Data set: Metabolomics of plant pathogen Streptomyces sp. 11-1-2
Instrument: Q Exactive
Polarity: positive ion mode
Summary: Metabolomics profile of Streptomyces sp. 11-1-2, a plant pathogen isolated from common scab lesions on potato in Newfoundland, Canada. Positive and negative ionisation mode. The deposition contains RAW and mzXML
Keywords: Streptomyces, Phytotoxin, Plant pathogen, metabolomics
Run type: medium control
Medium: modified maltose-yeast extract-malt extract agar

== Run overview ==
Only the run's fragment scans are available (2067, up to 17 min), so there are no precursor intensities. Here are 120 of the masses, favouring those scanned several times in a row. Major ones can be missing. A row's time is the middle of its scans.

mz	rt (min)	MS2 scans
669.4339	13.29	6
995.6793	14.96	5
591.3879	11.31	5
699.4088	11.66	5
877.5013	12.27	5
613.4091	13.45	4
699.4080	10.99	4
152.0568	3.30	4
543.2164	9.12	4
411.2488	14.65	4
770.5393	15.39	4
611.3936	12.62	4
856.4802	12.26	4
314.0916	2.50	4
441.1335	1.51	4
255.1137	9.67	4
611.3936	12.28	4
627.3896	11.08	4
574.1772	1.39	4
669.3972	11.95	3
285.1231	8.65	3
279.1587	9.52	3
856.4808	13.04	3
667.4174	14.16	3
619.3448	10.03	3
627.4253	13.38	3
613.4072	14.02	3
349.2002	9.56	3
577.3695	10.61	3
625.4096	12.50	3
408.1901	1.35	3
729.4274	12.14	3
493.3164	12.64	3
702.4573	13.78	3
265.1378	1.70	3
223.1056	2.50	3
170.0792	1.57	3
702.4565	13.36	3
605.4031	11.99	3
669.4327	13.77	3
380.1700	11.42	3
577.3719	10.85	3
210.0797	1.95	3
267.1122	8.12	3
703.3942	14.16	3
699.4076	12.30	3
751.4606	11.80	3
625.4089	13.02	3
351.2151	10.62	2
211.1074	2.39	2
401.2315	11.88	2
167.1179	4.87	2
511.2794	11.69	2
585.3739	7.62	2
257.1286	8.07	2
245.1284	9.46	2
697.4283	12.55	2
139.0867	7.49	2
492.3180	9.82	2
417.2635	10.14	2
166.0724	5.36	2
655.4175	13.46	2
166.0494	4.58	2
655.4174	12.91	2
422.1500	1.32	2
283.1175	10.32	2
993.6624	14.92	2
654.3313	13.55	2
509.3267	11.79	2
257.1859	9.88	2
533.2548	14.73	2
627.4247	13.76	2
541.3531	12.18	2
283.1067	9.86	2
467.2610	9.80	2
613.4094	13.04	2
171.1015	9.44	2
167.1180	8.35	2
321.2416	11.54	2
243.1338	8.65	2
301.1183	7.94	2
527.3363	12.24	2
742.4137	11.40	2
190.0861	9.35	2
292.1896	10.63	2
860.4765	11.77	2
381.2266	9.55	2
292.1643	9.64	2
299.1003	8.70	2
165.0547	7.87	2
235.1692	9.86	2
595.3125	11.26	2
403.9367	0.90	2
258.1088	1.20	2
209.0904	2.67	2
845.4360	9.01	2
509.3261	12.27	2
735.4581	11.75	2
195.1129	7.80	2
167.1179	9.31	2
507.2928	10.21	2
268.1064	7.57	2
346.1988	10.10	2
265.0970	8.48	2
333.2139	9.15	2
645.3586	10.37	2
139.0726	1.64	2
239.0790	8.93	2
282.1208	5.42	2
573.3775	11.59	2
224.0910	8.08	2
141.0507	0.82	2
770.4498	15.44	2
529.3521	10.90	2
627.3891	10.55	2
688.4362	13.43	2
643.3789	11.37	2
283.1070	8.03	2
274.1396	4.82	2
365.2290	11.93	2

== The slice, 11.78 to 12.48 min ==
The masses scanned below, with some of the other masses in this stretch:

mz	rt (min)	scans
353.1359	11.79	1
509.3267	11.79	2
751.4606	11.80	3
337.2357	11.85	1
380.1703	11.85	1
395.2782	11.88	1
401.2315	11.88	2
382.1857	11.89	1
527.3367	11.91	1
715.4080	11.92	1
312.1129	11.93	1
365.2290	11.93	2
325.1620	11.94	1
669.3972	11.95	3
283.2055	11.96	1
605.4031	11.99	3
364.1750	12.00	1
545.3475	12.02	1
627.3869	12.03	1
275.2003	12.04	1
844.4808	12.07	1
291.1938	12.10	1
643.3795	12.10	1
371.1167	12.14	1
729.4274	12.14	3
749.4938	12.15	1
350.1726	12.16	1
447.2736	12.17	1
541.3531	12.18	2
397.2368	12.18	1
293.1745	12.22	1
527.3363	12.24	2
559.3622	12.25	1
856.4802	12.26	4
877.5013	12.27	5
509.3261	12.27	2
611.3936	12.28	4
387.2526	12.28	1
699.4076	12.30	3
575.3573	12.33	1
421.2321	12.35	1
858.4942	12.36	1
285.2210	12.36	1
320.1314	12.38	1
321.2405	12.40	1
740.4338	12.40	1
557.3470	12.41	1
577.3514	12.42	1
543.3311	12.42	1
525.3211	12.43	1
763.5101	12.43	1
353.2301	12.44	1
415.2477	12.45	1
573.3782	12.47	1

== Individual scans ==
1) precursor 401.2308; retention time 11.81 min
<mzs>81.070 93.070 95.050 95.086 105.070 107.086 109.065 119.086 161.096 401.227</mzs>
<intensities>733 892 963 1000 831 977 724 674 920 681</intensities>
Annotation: Small ions: 119.086 C9H11+, 109.065 C7H9O+, 107.086 C8H11+, 105.070 C8H9+, 95.086 C7H11+, 95.050 C6H7O+, 93.070 C7H9+, 81.070 C6H9+. Formula candidates: C24H33O5+ 0.43.

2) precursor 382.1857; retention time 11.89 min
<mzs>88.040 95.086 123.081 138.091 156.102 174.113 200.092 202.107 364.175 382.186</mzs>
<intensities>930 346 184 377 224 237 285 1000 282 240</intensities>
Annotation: Composition C19H28NO7+; not identified further.
Assigned peaks: 382.186: C19H28NO7+ (precursor) | 364.175: C19H26NO6+ loss of H2O | 202.107: C9H16NO4+ | 200.092: C9H14NO4+ | 174.113: C8H16NO3+ | 156.102: C8H14NO2+ | 138.091: C8H12NO+ | 123.081: C8H11O+ | 95.086: C7H11+ | 88.040: C3H6NO2+

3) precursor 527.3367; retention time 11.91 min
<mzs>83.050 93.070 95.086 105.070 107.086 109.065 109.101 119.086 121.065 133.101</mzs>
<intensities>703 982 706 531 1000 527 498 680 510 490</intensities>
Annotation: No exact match. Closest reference: Alisol F 24-acetate, CC(=O)OC(C1CC(C)C2=C3CC(O)C4C5(C)CCC(=O)C(C)(C)C5CCC4(C)C3(C)CC2O1)C(C)(C)O ([M+H-H2O]+ 513.3575), shifted by +13.9793 (+O -H2). That gives C32H47O6+. Treat the relationship as a lead only.
Assigned peaks: 133.101: C10H13+ | 121.065: C8H9O+ | 119.086: C9H11+ | 109.101: C8H13+ | 109.065: C7H9O+ | 107.086: C8H11+ | 105.070: C8H9+ | 95.086: C7H11+ | 93.070: C7H9+ | 83.050: C5H7O+

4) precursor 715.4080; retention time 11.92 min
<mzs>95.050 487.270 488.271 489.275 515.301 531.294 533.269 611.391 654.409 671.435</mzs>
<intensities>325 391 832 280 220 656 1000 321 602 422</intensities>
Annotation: Unknown.

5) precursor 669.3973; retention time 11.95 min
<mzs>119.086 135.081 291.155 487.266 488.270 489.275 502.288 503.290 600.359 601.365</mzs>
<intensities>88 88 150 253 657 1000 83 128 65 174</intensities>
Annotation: No confident match or formula.

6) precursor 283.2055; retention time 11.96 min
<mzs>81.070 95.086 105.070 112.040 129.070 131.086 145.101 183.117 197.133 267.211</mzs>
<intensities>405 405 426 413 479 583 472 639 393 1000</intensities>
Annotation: Small ions: 145.101 C11H13+, 131.086 C10H11+, 129.070 C10H9+, 105.070 C8H9+, 95.086 C7H11+, 81.070 C6H9+.

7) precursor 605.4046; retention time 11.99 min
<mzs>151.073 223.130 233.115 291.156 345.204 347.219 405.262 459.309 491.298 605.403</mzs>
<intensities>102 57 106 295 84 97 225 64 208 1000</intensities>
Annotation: C33H58NaO8+; most likely C33H58O8 as [M+Na]+. No structure assigned.
Assigned peaks: 605.403: C33H58NaO8+ (precursor) | 491.298: C26H44NaO7+ | 459.309: C26H44NaO5+ | 405.262: C22H38NaO5+ | 347.219: C19H32NaO4+ | 345.204: C19H30NaO4+ | 291.156: C15H24NaO4+ | 233.115: C12H18NaO3+ | 223.130: C11H20NaO3+ | 151.073: C7H12NaO2+

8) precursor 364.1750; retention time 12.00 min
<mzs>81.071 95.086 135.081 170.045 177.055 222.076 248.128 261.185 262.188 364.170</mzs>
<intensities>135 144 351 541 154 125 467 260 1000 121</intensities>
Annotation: C19H26NO6+; most likely C19H25NO6 as [M+H]+. No structure assigned.
Assigned peaks: 261.185: C17H25O2+ | 248.128: C14H18NO3+ | 222.076: C11H12NO4+ | 177.055: C10H9O3+ | 170.045: C7H8NO4+ | 135.081: C9H11O+ | 95.086: C7H11+ | 81.071: C6H9+

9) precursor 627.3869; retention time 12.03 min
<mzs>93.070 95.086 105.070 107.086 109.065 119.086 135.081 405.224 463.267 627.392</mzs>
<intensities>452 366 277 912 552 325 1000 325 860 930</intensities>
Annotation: Elutes with scan 7, and the two masses fit one molecule, C33H58O8, as [M+Na]+ there and [M+2Na-H]+ here. Going by this scan only: Small ions: 135.081 C9H11O+, 119.086 C9H11+, 109.065 C7H9O+, 107.086 C8H11+, 105.070 C8H9+, 95.086 C7H11+, 93.070 C7H9+. Formula candidates: C30H60O11P+ 0.31; C35H56NaO8+ 0.13.

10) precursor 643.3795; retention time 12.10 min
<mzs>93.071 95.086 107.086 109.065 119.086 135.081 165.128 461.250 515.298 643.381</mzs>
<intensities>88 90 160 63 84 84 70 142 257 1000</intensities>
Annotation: Small ions: 165.128 C11H17O+, 135.081 C9H11O+, 119.086 C9H11+, 109.065 C7H9O+, 107.086 C8H11+, 95.086 C7H11+, 93.071 C7H9+. Formula candidates: C32H55N2O11+ 0.39.

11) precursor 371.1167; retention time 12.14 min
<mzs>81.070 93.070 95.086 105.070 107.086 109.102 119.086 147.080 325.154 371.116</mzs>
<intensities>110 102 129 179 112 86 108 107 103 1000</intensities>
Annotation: Small ions: 147.080 C10H11O+, 119.086 C9H11+, 109.102 C8H13+, 107.086 C8H11+, 105.070 C8H9+, 95.086 C7H11+, 93.070 C7H9+, 81.070 C6H9+.

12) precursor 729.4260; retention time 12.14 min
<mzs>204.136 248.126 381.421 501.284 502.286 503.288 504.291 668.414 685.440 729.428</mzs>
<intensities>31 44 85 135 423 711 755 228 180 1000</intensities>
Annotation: Ion formula probably C38H62N2NaO10+.
Assigned peaks: 729.428: C38H62N2NaO10+ (precursor) | 685.440: C37H62N2NaO8+ loss of CO2 | 668.414: C37H59NNaO8+ loss of CH3NO2 | 503.288: C28H41NO7+• | 501.284: C27H42NaO7+ | 381.421: C25H53N2+ | 248.126: C12H19NNaO3+ | 204.136: C11H19NNaO+

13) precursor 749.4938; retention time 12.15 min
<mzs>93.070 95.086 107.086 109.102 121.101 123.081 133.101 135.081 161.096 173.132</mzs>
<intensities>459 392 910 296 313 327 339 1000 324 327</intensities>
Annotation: Small ions: 173.132 C13H17+, 135.081 C9H11O+, 133.101 C10H13+, 123.081 C8H11O+, 121.101 C9H13+, 109.102 C8H13+, 107.086 C8H11+, 95.086 C7H11+, 93.070 C7H9+. Formula candidates: C41H69N2O10+ 0.26.

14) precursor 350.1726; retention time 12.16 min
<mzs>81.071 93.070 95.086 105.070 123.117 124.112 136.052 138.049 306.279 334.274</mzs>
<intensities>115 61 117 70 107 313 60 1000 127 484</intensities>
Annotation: Small ions: 124.112 C8H14N+, 123.117 C9H15+, 105.070 C8H9+, 95.086 C7H11+, 93.070 C7H9+, 81.071 C6H9+.

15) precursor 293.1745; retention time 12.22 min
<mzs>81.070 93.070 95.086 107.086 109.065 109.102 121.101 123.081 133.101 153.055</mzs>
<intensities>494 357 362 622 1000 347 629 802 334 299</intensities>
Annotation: Composition C17H25O4+; not identified further.
Assigned peaks: 153.055: C8H9O3+ | 133.101: C10H13+ | 123.081: C8H11O+ | 121.101: C9H13+ | 109.102: C8H13+ | 109.065: C7H9O+ | 107.086: C8H11+ | 95.086: C7H11+ | 93.070: C7H9+ | 81.070: C6H9+

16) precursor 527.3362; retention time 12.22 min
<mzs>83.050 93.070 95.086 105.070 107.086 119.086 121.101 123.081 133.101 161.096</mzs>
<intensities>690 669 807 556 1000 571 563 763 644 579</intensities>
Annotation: Ion formula probably C32H47O6+.
Assigned peaks: 161.096: C11H13O+ | 133.101: C10H13+ | 123.081: C8H11O+ | 121.101: C9H13+ | 119.086: C9H11+ | 107.086: C8H11+ | 105.070: C8H9+ | 95.086: C7H11+ | 93.070: C7H9+ | 83.050: C5H7O+

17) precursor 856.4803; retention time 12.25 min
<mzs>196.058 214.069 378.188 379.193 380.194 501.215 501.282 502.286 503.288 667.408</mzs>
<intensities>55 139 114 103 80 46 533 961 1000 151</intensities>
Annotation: Ion formula probably C45H71NNaO13+.
Possible structures for C45H71NO13 [M+Na]+ (probability): CC=CC1OC(O)(C(C)C(O)C(C)C2OC(=O)C(OC)=CC(C)=CC(C)C(O)C(CC)C=C(C)CC(C)=CC=CC2O)CC(OC2CC(O)C(OC(N)=O)C(C)O2)C1C (in silico) 0.07 | CC=CC1OC(O)(C(C)C(O)C(C)C2OC(=O)C(OC)=CC(C)=CC(C)C(O)C(C)C=C(C)CC(C)=CC=CC2OC)CC(OC2CC(O)C(OC(N)=O)C(C)O2)C1C (in silico) 0.05 | not listed 0.88
Assigned peaks: 667.408: C36H59O11+ | 503.288: C28H41NO7+• | 502.286: C21H44NO12+ | 501.282: C27H42NaO7+ | 378.188: C18H29NNaO6+ | 214.069: C7H13NNaO5+ | 196.058: C7H11NNaO4+

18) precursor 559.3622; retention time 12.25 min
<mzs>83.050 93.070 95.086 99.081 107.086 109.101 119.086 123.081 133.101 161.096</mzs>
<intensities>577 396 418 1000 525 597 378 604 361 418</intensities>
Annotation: Ion formula probably C33H51O7+.
Assigned peaks: 161.096: C11H13O+ | 133.101: C10H13+ | 123.081: C8H11O+ | 119.086: C9H11+ | 109.101: C8H13+ | 107.086: C8H11+ | 99.081: C6H11O+ | 95.086: C7H11+ | 93.070: C7H9+ | 83.050: C5H7O+

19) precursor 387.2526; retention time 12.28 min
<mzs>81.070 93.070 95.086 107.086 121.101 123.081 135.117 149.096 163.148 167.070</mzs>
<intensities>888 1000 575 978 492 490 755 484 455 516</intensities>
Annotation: Composition C24H35O4+; not identified further.
Assigned peaks: 167.070: C9H11O3+ | 163.148: C12H19+ | 149.096: C10H13O+ | 135.117: C10H15+ | 123.081: C8H11O+ | 121.101: C9H13+ | 107.086: C8H11+ | 95.086: C7H11+ | 93.070: C7H9+ | 81.070: C6H9+

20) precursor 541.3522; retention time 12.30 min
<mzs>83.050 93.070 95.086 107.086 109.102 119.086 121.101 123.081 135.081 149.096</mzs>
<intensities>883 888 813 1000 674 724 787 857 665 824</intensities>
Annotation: Level 3: related to the [M+H-2H2O]+ ion of Cucurbitacin IIb, CC(C)(O)CCC(=O)C(C)(O)C1C(O)CC2(C)C3CC=C4C(CC(O)C(O)C4(C)C)C3(C)C(=O)CC12C, with +C3H4O (+56.0262 Da). Ion formula C33H49O6+. The link is tentative.
Assigned peaks: 149.096: C10H13O+ | 135.081: C9H11O+ | 123.081: C8H11O+ | 121.101: C9H13+ | 119.086: C9H11+ | 109.102: C8H13+ | 107.086: C8H11+ | 95.086: C7H11+ | 93.070: C7H9+ | 83.050: C5H7O+

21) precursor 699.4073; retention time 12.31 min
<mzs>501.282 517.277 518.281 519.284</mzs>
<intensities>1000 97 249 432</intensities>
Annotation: C38H60NaO10+; most likely C38H60O10 as [M+Na]+. No structure assigned.
Assigned peaks: 517.277: C27H42NaO8+ | 501.282: C27H42NaO7+

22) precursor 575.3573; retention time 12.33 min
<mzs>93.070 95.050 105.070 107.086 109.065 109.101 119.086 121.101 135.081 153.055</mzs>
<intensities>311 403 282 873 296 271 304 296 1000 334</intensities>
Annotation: Ion formula probably C33H51O8+.
Assigned peaks: 153.055: C8H9O3+ | 135.081: C9H11O+ | 121.101: C9H13+ | 119.086: C9H11+ | 109.101: C8H13+ | 109.065: C7H9O+ | 107.086: C8H11+ | 105.070: C8H9+ | 95.050: C6H7O+ | 93.070: C7H9+

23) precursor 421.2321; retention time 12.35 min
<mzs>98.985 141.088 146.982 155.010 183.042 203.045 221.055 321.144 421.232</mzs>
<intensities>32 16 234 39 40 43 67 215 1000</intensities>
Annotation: C18H39NaO7P+; most likely C18H39O7P as [M+Na]+. No structure assigned. Likely class: Organic phosphoric acids and derivatives.
Possible structures for C18H39O7P [M+Na]+ (probability): Tri(butoxyethyl)phosphate, CCCCOCCOP(=O)(OCCOCCCC)OCCOCCCC 0.17 | not listed 0.83
Assigned peaks: 421.232: C18H39NaO7P+ (precursor) | 321.144: C12H27NaO6P+ | 221.055: C6H15NaO5P+ | 203.045: C6H13NaO4P+ | 146.982: C2H5NaO4P+ | 141.088: C6H14NaO2+

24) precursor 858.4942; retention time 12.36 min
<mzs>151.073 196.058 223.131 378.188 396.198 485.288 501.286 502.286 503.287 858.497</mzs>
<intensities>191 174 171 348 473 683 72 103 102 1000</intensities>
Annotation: C45H73NNaO13+; most likely C45H73NO13 as [M+Na]+. No structure assigned.
Possible structures for C45H73NO13 [M+Na]+ (probability): CC=CC1OC(O)(C(C)C(O)C(C)C2OC(=O)C(OC)=CC(C)=CC(C)C(O)C(CC)CC(C)CC(C)=CC=CC2O)CC(OC2CC(O)C(OC(N)=O)C(C)O2)C1C (in silico) 0.15 | CC=CC1OC(C(C)C(O)C(C)C2OC(=O)C(OC)=CC(C)=CC(C)C(O)C(C)C(O)C(C)CC(C)=CC=CC2OC)CC(OC2CC(O)C(OC(N)=O)C(C)O2)C1C 0.07 | not listed 0.78
Assigned peaks: 858.497: C45H73NNaO13+ (precursor) | 503.287: C25H43O10+ | 502.286: C21H44NO12+ | 501.286: C29H41O7+ | 485.288: C27H42NaO6+ | 223.131: C11H20NaO3+ | 196.058: C7H11NNaO4+ | 151.073: C7H12NaO2+

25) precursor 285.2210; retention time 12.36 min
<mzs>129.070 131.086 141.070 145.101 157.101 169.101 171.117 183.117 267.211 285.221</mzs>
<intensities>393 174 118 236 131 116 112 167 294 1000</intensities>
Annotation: Composition C20H29O+; not identified further.
Assigned peaks: 285.221: C20H29O+ (precursor) | 267.211: C20H27+ loss of H2O | 183.117: C14H15+ | 171.117: C13H15+ | 169.101: C13H13+ | 157.101: C12H13+ | 145.101: C11H13+ | 141.070: C11H9+ | 131.086: C10H11+ | 129.070: C10H9+

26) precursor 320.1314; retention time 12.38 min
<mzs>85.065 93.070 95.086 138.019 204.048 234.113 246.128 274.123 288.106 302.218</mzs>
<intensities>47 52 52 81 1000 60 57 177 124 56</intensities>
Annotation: Losses from the precursor: CH4O to 288.106. Formula candidates: C17H22NO3S+ 0.78; C11H23NNaO8+ 0.22. The first would be C17H21NO3S as [M+H]+. Under C17H22NO3S+: fragment formulas: 288.106 C16H18NO2S+, 234.113 C13H16NO3+, 204.048 C11H10NOS+, 138.019 C6H4NO3+, 95.086 C7H11+, 93.070 C7H9+, 85.065 C5H9O+.

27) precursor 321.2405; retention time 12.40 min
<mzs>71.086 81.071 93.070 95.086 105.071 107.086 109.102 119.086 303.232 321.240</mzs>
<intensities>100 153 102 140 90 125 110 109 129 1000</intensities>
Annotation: Small ions: 119.086 C9H11+, 109.102 C8H13+, 107.086 C8H11+, 105.071 C8H9+, 95.086 C7H11+, 93.070 C7H9+, 81.071 C6H9+.

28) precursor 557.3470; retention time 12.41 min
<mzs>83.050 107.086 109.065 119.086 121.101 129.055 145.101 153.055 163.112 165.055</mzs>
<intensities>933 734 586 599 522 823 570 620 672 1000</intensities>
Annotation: Composition C33H49O7+; not identified further.
Assigned peaks: 165.055: C9H9O3+ | 163.112: C11H15O+ | 153.055: C8H9O3+ | 145.101: C11H13+ | 129.055: C6H9O3+ | 121.101: C9H13+ | 119.086: C9H11+ | 109.065: C7H9O+ | 107.086: C8H11+ | 83.050: C5H7O+

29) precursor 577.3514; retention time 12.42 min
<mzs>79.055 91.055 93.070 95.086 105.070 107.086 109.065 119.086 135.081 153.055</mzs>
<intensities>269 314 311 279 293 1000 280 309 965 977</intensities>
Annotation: Formula only (level 4): ion C36H49O6+; adduct uncertain.
Assigned peaks: 153.055: C8H9O3+ | 135.081: C9H11O+ | 119.086: C9H11+ | 109.065: C7H9O+ | 107.086: C8H11+ | 105.070: C8H9+ | 95.086: C7H11+ | 93.070: C7H9+ | 91.055: C7H7+ | 79.055: C6H7+

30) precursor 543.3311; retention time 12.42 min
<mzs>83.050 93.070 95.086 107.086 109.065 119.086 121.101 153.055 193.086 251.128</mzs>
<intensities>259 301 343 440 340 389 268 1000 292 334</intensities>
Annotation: C32H47O7+; most likely C32H46O7 as [M+H]+. No structure assigned.
Assigned peaks: 251.128: C14H19O4+ | 193.086: C11H13O3+ | 153.055: C8H9O3+ | 121.101: C9H13+ | 119.086: C9H11+ | 109.065: C7H9O+ | 107.086: C8H11+ | 95.086: C7H11+ | 93.070: C7H9+ | 83.050: C5H7O+

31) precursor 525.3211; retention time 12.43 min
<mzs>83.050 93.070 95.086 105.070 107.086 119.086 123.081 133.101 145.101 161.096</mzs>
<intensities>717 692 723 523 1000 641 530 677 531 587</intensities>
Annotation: Comes out with scan 30, and the two masses fit one molecule, C32H46O7, as [M+H]+ there and [M+H-H2O]+ here. The ion is then C32H45O6+.
Assigned peaks: 161.096: C11H13O+ | 145.101: C11H13+ | 133.101: C10H13+ | 123.081: C8H11O+ | 119.086: C9H11+ | 107.086: C8H11+ | 105.070: C8H9+ | 95.086: C7H11+ | 93.070: C7H9+ | 83.050: C5H7O+

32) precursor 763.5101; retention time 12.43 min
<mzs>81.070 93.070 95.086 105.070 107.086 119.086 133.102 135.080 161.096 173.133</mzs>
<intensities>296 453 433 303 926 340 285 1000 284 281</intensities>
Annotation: Small ions: 173.133 C13H17+, 135.080 C9H11O+, 133.102 C10H13+, 119.086 C9H11+, 107.086 C8H11+, 105.070 C8H9+, 95.086 C7H11+, 93.070 C7H9+, 81.070 C6H9+.

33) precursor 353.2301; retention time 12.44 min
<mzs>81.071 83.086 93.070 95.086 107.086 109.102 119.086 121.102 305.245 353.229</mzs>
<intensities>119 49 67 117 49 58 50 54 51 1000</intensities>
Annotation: Small ions: 121.102 C9H13+, 119.086 C9H11+, 109.102 C8H13+, 107.086 C8H11+, 95.086 C7H11+, 93.070 C7H9+, 83.086 C6H11+, 81.071 C6H9+.

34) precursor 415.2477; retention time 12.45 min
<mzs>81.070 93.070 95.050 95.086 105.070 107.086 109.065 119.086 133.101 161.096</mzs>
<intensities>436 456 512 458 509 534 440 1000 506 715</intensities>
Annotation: Composition C25H35O5+; not identified further.
Assigned peaks: 161.096: C11H13O+ | 133.101: C10H13+ | 119.086: C9H11+ | 109.065: C7H9O+ | 107.086: C8H11+ | 105.070: C8H9+ | 95.086: C7H11+ | 95.050: C6H7O+ | 93.070: C7H9+ | 81.070: C6H9+

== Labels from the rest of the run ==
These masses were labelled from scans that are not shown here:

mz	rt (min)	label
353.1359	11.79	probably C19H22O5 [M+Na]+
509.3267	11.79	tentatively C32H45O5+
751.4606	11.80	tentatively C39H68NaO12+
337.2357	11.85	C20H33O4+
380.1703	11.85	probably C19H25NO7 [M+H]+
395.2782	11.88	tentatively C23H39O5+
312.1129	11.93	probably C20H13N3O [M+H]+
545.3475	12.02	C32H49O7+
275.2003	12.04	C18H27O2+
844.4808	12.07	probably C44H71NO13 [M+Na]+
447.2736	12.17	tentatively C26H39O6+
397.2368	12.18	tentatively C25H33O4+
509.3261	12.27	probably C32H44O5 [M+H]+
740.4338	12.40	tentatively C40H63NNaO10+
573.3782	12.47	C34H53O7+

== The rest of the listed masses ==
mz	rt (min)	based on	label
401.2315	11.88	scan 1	unlabelled
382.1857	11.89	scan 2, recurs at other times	C19H28NO7+ (perhaps background, or a peak's tail)
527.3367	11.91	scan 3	C32H47O6+
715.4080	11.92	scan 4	unlabelled
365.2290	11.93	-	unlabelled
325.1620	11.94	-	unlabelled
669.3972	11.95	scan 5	unlabelled
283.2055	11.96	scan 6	unlabelled
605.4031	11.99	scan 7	probably C33H58O8 [M+Na]+
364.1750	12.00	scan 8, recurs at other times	probably C19H25NO6 [M+H]+ (perhaps background, or a peak's tail)
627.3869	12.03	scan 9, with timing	probably [M+2Na-H]+ of the molecule that gives 605.4031 (C33H58O8)
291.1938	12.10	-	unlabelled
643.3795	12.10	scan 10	unlabelled
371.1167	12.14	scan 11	unlabelled
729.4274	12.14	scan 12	tentatively C38H62N2NaO10+
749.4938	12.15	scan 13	unlabelled
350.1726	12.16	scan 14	unlabelled
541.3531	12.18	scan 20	C33H49O6+
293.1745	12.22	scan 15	C17H25O4+
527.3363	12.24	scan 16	tentatively C32H47O6+
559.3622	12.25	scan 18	tentatively C33H51O7+
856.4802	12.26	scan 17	tentatively C45H71NNaO13+
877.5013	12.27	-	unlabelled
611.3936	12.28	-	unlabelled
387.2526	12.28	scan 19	C24H35O4+
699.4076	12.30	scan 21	probably C38H60O10 [M+Na]+
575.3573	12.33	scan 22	tentatively C33H51O8+
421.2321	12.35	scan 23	probably C18H39O7P [M+Na]+
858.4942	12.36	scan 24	probably C45H73NO13 [M+Na]+
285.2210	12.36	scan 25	C20H29O+
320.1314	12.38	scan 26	unlabelled
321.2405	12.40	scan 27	unlabelled
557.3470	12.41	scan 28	C33H49O7+
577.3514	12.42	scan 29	C36H49O6+
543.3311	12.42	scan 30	probably C32H46O7 [M+H]+
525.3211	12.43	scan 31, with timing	probably [M+H-H2O]+ of the molecule that gives 543.3311 (C32H46O7)
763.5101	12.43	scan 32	unlabelled
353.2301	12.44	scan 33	unlabelled
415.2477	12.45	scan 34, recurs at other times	C25H35O5+ (perhaps background, or a peak's tail)

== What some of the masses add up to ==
- At 11.99 min, 2 masses probably come from one molecule, C33H58O8: 605.4031 [M+Na]+ and 627.3869 [M+2Na-H]+.
- At 12.42 min, 2 masses probably come from one molecule, C32H46O7: 543.3311 [M+H]+ and 525.3211 [M+H-H2O]+.